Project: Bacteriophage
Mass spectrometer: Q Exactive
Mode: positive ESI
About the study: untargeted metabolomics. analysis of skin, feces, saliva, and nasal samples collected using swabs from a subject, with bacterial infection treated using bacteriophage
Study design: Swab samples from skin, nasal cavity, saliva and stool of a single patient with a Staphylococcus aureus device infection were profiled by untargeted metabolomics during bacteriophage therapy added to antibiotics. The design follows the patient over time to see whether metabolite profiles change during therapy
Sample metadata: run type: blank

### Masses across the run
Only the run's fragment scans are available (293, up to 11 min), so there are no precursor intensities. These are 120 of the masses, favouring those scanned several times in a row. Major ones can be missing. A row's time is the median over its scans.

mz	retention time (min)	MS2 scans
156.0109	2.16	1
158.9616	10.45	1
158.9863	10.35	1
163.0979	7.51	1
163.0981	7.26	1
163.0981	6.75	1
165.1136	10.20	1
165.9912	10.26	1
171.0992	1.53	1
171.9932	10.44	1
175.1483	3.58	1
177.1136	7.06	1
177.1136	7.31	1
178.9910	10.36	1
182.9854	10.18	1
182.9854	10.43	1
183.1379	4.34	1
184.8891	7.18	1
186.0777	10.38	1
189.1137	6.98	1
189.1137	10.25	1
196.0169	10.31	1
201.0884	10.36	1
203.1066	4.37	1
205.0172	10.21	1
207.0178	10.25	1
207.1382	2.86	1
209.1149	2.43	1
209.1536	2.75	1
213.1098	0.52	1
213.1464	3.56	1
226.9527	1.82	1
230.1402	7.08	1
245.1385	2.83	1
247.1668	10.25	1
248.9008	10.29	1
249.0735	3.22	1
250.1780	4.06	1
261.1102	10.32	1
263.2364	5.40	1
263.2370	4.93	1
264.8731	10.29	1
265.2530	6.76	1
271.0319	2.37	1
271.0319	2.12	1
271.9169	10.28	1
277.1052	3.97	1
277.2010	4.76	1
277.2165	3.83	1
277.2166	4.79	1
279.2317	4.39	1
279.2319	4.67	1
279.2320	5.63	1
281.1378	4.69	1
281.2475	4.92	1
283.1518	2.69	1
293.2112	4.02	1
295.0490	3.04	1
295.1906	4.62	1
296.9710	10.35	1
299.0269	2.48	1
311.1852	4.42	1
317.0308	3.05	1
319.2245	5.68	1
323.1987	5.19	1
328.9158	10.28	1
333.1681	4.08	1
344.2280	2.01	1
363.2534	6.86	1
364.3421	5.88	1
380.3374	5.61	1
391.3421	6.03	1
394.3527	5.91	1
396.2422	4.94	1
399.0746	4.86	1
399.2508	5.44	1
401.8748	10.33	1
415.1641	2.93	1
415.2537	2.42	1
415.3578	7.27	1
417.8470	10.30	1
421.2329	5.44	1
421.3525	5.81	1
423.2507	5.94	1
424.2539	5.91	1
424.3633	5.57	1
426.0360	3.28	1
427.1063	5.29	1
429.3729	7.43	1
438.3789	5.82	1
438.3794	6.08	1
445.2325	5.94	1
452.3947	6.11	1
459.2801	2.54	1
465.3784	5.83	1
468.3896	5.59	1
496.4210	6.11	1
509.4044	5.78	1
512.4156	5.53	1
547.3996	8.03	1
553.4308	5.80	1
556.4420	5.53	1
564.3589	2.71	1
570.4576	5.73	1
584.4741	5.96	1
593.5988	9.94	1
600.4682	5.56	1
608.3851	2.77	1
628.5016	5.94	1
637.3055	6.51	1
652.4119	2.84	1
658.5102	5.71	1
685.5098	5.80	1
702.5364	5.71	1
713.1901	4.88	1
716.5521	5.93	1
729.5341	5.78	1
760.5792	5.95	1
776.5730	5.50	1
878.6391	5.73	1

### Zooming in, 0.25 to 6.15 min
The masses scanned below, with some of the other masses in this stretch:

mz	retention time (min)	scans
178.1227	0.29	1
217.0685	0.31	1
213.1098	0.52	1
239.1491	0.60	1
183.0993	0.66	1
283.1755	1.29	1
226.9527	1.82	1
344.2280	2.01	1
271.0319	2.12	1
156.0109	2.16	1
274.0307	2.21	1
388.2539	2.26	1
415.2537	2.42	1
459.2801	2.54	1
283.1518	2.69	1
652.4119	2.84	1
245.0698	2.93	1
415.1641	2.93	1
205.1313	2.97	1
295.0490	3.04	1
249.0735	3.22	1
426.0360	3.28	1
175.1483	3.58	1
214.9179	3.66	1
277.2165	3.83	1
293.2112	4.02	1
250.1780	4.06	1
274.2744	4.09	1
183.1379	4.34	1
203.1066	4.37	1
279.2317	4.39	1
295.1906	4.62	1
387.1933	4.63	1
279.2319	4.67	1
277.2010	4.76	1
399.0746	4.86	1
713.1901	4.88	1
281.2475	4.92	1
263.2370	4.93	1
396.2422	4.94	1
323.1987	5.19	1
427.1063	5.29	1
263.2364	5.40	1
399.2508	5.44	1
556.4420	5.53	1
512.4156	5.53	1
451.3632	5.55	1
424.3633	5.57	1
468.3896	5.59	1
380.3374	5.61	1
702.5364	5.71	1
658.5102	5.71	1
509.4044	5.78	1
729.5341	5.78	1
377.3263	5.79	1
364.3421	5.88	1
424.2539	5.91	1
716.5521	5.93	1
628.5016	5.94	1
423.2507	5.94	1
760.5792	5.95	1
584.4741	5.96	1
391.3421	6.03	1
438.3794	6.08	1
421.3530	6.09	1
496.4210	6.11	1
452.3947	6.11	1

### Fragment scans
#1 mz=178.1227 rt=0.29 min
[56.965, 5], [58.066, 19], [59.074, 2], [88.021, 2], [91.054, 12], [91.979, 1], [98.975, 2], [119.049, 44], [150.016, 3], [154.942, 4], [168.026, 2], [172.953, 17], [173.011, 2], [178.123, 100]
Tentative composition C11H16NO+. A better scan would help confirm this. Confidence 0.88.
Possible structures for C11H16NO [M]+ (probability): trimethyl(phenacyl)azanium, C[N+](C)(C)CC(=O)c1ccccc1: 8%; (2-formylphenyl)methyl-trimethylazanium, C[N+](C)(C)Cc1ccccc1C=O: 7%; [(E)-2-(4-hydroxyphenyl)ethenyl]-trimethylazanium, C[N+](C)(C)C=Cc1ccc(O)cc1: 7%; trimethyl-(4-methylbenzoyl)azanium, Cc1ccc(C(=O)[N+](C)(C)C)cc1: 4%; not listed: 74%
Peaks: 58.066 = C3H8N+; 91.054 = C7H7+; 119.049 = C8H7O+; 178.123 = C11H16NO+ (precursor)

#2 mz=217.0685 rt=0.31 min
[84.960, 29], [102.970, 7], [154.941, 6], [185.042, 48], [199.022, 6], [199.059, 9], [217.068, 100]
Ion C7H14NaO6+, likely [M+Na]+ of C7H14O6; structure open. Confidence 0.70.
Possible structures for C7H14O6 [M+Na]+ (probability): Methyl beta-galactoside, COC1OC(CO)C(O)C(O)C1O: 15%; not listed: 85%
Peaks: 185.042 = C6H10NaO5+; 199.059 = C7H12NaO5+; 217.068 = C7H14NaO6+ (precursor)

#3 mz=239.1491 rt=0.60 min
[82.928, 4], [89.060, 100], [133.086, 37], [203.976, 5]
[M+H]+ of C10H22O6; best candidate, uncertain: pentaethylene glycol, OCCOCCOCCOCCOCCO. Confidence 0.67.
Possible structures for C10H22O6 [M+H]+ (probability): pentaethylene glycol, OCCOCCOCCOCCOCCO: 67%; not listed: 33%
Peaks: 89.060 = C4H9O2+; 133.086 = C6H13O3+

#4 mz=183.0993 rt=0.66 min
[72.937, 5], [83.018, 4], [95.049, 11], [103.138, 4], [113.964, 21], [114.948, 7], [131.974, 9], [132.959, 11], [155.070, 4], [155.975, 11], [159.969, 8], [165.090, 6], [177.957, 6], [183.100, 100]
Tentative composition C8H16NaO3+.

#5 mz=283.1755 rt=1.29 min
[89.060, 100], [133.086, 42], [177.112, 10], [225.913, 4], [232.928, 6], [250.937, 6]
Likely Hexaethylene glycol, OCCOCCOCCOCCOCCOCCO (C12H26O7, [M+H]+). Confidence 0.82.
Possible structures for C12H26O7 [M+H]+ (probability): Hexaethylene glycol, OCCOCCOCCOCCOCCOCCO: 82%; not listed: 18%
Peaks: 89.060 = C4H9O2+ (*CCOCCO); 133.086 = C6H13O3+ (*CCOCCOCCO); 177.112 = C8H17O4+ (*CCOCCOCCOCCO)

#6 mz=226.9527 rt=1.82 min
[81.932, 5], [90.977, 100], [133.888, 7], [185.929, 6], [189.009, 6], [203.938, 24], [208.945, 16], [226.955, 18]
Reads as salt cluster ion. Confidence 0.80.

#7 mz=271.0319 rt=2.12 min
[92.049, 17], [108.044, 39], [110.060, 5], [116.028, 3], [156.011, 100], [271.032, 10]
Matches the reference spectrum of sulfamethizole. Formula C9H10N4O2S2, ion [M+H]+, structure Cc1nnc(NS(=O)(=O)c2ccc(N)cc2)s1.
Peaks: 92.049 = C6H6N+ (*c1ccc(N)cc1); 108.044 = C6H6NO+; 110.060 = C6H8NO+; 116.028 = C3H6N3S+; 156.011 = C6H6NO2S+ (*S(=O)(=O)c1ccc(N)cc1); 271.032 = C9H11N4O2S2+ (precursor)

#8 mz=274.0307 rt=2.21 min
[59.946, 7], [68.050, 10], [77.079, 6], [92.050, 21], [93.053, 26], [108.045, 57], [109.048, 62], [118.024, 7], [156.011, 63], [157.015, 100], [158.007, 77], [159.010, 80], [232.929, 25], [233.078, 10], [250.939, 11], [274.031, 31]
Low-mass fragments fit 108.045 C6H6NO+, 92.050 C6H6N+, 68.050 C4H6N+. No formula scored well. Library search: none.

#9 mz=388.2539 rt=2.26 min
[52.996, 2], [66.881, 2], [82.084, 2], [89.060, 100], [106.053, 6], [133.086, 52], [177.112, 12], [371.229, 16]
Likely Octaethylene glycol, OCCOCCOCCOCCOCCOCCOCCOCCO (C16H34O9, [M+NH4]+). Confidence 0.89.
Possible structures for C16H34O9 [M+NH4]+ (probability): Octaethylene glycol, OCCOCCOCCOCCOCCOCCOCCOCCO: 89%; not listed: 11%
Peaks: 89.060 = C4H9O2+ (*CCOCCO); 133.086 = C6H13O3+ (*CCOCCOCCO); 177.112 = C8H17O4+ (*CCOCCOCCOCCO); 371.229 = C16H35O9+

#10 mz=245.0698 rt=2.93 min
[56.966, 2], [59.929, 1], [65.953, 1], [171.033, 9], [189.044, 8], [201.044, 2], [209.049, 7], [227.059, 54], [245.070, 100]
Reads as metal adduct ion. Confidence 0.92.

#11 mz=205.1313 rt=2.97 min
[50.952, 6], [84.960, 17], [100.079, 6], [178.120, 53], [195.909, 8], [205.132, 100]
Ion C10H18N2NaO+, likely [M+Na]+ of C10H18N2O; structure open. A better scan would help confirm this. Confidence 0.72.
Peaks: 178.120 = C9H17NNaO+; 205.132 = C10H18N2NaO+ (precursor)

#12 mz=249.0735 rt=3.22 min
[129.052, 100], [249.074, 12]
Candidate ion formulas, none certain: C11H14NaO5+, score 0.10. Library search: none.

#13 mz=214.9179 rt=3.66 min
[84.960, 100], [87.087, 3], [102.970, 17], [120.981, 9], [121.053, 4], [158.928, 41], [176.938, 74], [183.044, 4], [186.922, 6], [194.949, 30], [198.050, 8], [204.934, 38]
Reads as inorganic or metal-containing ion. Confidence 0.80.

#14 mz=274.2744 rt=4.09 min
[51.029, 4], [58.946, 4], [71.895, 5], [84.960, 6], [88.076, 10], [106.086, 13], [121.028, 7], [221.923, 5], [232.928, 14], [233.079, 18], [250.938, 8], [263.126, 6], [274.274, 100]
Tentative composition C16H36NO2+.

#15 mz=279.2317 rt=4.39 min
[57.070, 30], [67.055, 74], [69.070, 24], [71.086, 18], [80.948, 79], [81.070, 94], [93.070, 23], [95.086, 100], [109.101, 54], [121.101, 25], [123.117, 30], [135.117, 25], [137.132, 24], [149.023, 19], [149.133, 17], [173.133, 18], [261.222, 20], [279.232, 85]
A weak lead: FA 18:2;O, C18H32O3, [M+H-H2O]+. Confidence 0.54.
Peaks: 57.070 = C4H9+; 67.055 = C5H7+; 69.070 = C5H9+; 71.086 = C5H11+; 81.070 = C6H9+; 93.070 = C7H9+; 95.086 = C7H11+; 109.101 = C8H13+; 121.101 = C9H13+; 123.117 = C9H15+; 135.117 = C10H15+; 137.132 = C10H17+; 149.133 = C11H17+; 261.222 = C18H29O+; 279.232 = C18H31O2+ (precursor)

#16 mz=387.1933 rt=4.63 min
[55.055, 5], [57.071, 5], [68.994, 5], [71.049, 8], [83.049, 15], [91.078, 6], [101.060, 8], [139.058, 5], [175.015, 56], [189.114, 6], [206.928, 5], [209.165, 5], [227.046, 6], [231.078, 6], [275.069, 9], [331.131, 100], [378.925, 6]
Tentative composition C21H27N2O5+.

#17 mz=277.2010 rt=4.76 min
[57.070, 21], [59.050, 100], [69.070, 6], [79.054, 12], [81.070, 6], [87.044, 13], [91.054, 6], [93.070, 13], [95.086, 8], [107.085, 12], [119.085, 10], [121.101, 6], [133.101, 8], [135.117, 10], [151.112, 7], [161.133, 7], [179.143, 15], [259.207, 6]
Tentative composition C14H29O5+. Confidence 0.82.
Peaks: 57.070 = C4H9+; 59.050 = C3H7O+; 69.070 = C5H9+; 79.054 = C6H7+; 81.070 = C6H9+; 87.044 = C4H7O2+; 91.054 = C7H7+; 93.070 = C7H9+; 95.086 = C7H11+; 107.085 = C8H11+; 119.085 = C9H11+; 121.101 = C9H13+; 133.101 = C10H13+; 135.117 = C10H15+; 151.112 = C10H15O+; 161.133 = C12H17+; 179.143 = C12H19O+

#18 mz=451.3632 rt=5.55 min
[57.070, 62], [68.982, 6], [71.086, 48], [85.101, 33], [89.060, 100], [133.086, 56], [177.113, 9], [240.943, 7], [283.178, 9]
Tentatively Hexaethylene glycol monododecyl ether, CCCCCCCCCCCCOCCOCCOCCOCCOCCOCCO or a related isomer (C24H50O7, [M+H]+). Confidence 0.55. Class: Organooxygen compounds.
Peaks: 57.070 = C4H9+; 71.086 = C5H11+; 85.101 = C6H13+

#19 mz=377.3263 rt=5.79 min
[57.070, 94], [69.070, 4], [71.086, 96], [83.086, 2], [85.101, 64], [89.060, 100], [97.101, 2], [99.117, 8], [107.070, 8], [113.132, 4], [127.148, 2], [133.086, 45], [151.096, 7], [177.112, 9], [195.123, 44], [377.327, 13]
Tentatively 2-[2-[2-(2-tridecoxyethoxy)ethoxy]ethoxy]ethanol, CCCCCCCCCCCCCOCCOCCOCCOCCO or a related isomer (C21H44O5, [M+H]+). Confidence 0.58.
Peaks: 57.070 = C4H9+; 69.070 = C5H9+; 71.086 = C5H11+; 85.101 = C6H13+; 99.117 = C7H15+; 107.070 = C4H11O3+; 151.096 = C6H15O4+; 195.123 = C8H19O5+; 377.327 = C21H45O5+ (precursor)

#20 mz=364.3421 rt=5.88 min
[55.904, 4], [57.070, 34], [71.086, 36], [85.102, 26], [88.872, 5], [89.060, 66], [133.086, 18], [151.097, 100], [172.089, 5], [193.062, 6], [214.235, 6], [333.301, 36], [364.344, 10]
Tentatively 2-[2-(2-tetradecoxyethoxy)ethoxy]ethanol, CCCCCCCCCCCCCCOCCOCCOCCO or a related isomer (C20H42O4, [M+NH4]+). Confidence 0.69.
Peaks: 57.070 = C4H9+; 71.086 = C5H11+; 85.102 = C6H13+; 151.097 = C6H15O4+; 333.301 = C19H41O4+; 364.344 = C20H46NO4+ (precursor)

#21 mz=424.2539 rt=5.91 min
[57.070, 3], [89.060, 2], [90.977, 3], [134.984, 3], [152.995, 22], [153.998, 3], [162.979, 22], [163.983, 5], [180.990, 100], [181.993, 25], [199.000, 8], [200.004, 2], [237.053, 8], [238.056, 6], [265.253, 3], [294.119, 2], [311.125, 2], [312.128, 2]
[M+H]+ of C20H39O7P; best candidate, uncertain: dibutyl 2-dibutoxyphosphorylbutanedioate, CCCCOC(=O)CC(C(=O)OCCCC)P(=O)(OCCCC)OCCCC. The selected precursor is its M+1 isotope peak. Confidence 0.70.

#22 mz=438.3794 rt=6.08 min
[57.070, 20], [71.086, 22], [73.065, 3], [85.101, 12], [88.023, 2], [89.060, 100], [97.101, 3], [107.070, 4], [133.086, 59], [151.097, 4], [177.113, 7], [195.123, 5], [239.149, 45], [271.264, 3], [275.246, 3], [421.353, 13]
Ion C23H52NO6+, likely [M+NH4]+ of C23H48O6; structure open. Confidence 0.91. Class: Organooxygen compounds.
Peaks: 57.070 = C4H9+; 71.086 = C5H11+; 85.101 = C6H13+; 107.070 = C4H11O3+; 151.097 = C6H15O4+; 195.123 = C8H19O5+; 239.149 = C10H23O6+; 421.353 = C23H49O6+

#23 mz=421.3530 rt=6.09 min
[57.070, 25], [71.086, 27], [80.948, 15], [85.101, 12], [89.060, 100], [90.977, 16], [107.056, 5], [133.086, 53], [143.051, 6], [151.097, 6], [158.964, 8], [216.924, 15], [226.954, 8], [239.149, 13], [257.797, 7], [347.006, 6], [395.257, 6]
Elutes with scan 22, and the two masses fit one molecule, C23H48O6, as [M+NH4]+ there and [M+H]+ here. That would make the ion C23H49O6+.
Possible structures for C23H48O6 [M+H]+ (probability): 2-[2-[2-[2-(2-tridecoxyethoxy)ethoxy]ethoxy]ethoxy]ethanol, CCCCCCCCCCCCCOCCOCCOCCOCCOCCO: 48%; not listed: 52%
Peaks: 57.070 = C4H9+; 71.086 = C5H11+; 85.101 = C6H13+; 151.097 = C6H15O4+; 239.149 = C10H23O6+

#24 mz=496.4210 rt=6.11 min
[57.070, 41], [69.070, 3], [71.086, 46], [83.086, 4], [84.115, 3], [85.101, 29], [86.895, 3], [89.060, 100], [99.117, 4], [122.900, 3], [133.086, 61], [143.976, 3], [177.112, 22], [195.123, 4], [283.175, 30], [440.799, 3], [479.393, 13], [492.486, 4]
Tentatively 3,6,9,12,15,18-Hexaoxadotriacontan-1-ol, CCCCCCCCCCCCCCOCCOCCOCCOCCOCCOCCO or a related isomer (C26H54O7, [M+NH4]+). Confidence 0.59.
Peaks: 57.070 = C4H9+; 71.086 = C5H11+; 83.086 = C6H11+; 85.101 = C6H13+; 195.123 = C8H19O5+; 283.175 = C12H27O7+

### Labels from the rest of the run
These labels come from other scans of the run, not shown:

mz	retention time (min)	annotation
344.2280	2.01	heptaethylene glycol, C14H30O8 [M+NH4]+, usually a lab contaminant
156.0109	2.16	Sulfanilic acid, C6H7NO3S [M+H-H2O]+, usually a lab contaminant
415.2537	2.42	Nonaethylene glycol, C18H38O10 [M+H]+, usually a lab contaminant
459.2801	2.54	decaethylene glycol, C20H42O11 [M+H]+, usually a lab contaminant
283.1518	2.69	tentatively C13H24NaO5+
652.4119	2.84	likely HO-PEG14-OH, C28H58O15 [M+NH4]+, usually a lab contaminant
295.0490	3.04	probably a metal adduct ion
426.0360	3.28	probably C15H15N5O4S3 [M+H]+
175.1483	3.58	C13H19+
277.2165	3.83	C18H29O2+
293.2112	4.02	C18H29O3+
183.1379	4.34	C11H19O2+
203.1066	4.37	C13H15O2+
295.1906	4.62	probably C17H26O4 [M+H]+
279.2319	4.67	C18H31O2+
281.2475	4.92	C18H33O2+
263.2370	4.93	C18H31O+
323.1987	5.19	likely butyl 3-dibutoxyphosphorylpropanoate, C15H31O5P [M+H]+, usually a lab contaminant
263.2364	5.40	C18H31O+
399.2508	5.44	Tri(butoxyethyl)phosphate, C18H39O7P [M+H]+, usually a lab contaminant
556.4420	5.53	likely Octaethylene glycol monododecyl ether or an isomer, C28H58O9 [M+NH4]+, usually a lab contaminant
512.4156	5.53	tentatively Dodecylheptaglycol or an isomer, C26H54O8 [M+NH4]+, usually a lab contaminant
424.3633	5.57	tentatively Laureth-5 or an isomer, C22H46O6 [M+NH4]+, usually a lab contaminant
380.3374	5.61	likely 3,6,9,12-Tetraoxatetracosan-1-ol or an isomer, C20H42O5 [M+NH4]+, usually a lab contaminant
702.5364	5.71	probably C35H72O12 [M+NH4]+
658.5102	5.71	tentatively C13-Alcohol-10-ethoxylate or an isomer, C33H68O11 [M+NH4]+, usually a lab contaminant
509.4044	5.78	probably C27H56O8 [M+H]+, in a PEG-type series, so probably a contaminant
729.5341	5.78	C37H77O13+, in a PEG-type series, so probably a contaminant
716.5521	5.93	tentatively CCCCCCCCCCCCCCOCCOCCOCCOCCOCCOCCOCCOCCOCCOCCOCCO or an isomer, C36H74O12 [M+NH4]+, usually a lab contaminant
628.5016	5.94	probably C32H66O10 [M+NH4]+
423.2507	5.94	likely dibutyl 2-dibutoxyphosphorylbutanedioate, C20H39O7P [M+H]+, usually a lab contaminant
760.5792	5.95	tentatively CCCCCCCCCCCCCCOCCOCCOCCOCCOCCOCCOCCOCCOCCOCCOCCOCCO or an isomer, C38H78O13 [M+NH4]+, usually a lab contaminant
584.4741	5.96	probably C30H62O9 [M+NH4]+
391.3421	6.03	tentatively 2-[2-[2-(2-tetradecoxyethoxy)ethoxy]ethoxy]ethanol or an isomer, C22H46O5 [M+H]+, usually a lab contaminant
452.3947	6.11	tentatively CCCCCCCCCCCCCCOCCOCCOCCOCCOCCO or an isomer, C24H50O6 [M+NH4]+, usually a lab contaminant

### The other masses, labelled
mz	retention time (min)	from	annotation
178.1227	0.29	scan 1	tentatively C11H16NO+
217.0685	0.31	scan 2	probably C7H14O6 [M+Na]+
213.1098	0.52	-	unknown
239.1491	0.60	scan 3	tentatively pentaethylene glycol, C10H22O6 [M+H]+, usually a lab contaminant
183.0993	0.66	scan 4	tentatively C8H16NaO3+
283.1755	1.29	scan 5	likely Hexaethylene glycol, C12H26O7 [M+H]+, usually a lab contaminant
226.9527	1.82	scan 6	probably a salt cluster ion
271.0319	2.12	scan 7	putatively sulfamethizole, C9H10N4O2S2 [M+H]+, often an added standard
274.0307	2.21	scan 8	unknown
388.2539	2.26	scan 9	likely Octaethylene glycol, C16H34O9 [M+NH4]+, usually a lab contaminant
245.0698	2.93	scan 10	probably a metal adduct ion
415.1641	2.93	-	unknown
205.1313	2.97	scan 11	probably C10H18N2O [M+Na]+
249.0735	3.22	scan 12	unknown
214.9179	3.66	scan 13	probably an inorganic or metal-containing ion
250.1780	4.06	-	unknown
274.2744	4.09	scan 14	tentatively C16H36NO2+
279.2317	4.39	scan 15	tentatively FA 18:2;O, C18H32O3 [M+H-H2O]+
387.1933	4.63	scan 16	tentatively C21H27N2O5+
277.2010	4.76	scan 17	tentatively C14H29O5+
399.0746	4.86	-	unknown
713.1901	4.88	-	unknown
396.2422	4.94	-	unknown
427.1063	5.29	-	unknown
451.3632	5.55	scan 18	tentatively Hexaethylene glycol monododecyl ether or an isomer, C24H50O7 [M+H]+, usually a lab contaminant
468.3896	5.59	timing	probably [M+NH4]+ of the molecule that gives 451.3632 (tentatively Hexaethylene glycol monododecyl ether or an isomer), usually a lab contaminant
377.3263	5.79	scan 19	tentatively 2-[2-[2-(2-tridecoxyethoxy)ethoxy]ethoxy]ethanol or an isomer, C21H44O5 [M+H]+, usually a lab contaminant
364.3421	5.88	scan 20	tentatively 2-[2-(2-tetradecoxyethoxy)ethoxy]ethanol or an isomer, C20H42O4 [M+NH4]+, usually a lab contaminant
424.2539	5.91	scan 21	perhaps an isotope peak of C20H40O7P+
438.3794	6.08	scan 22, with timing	probably [M+NH4]+ of the molecule that gives 421.3530 (C23H48O6), in a PEG-type series, so probably a contaminant
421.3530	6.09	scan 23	probably C23H48O6 [M+H]+, in a PEG-type series, so probably a contaminant
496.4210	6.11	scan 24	tentatively 3,6,9,12,15,18-Hexaoxadotriacontan-1-ol or an isomer, C26H54O7 [M+NH4]+, usually a lab contaminant

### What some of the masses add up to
- At 5.55 min, 2 masses probably come from one molecule, tentatively Hexaethylene glycol monododecyl ether or an isomer (C24H50O7), usually a lab contaminant: 451.3632 [M+H]+ and 468.3896 [M+NH4]+.
- At 6.09 min, 2 masses probably come from one molecule, C23H48O6, in a PEG-type series, so probably a contaminant: 421.3530 [M+H]+ and 438.3794 [M+NH4]+.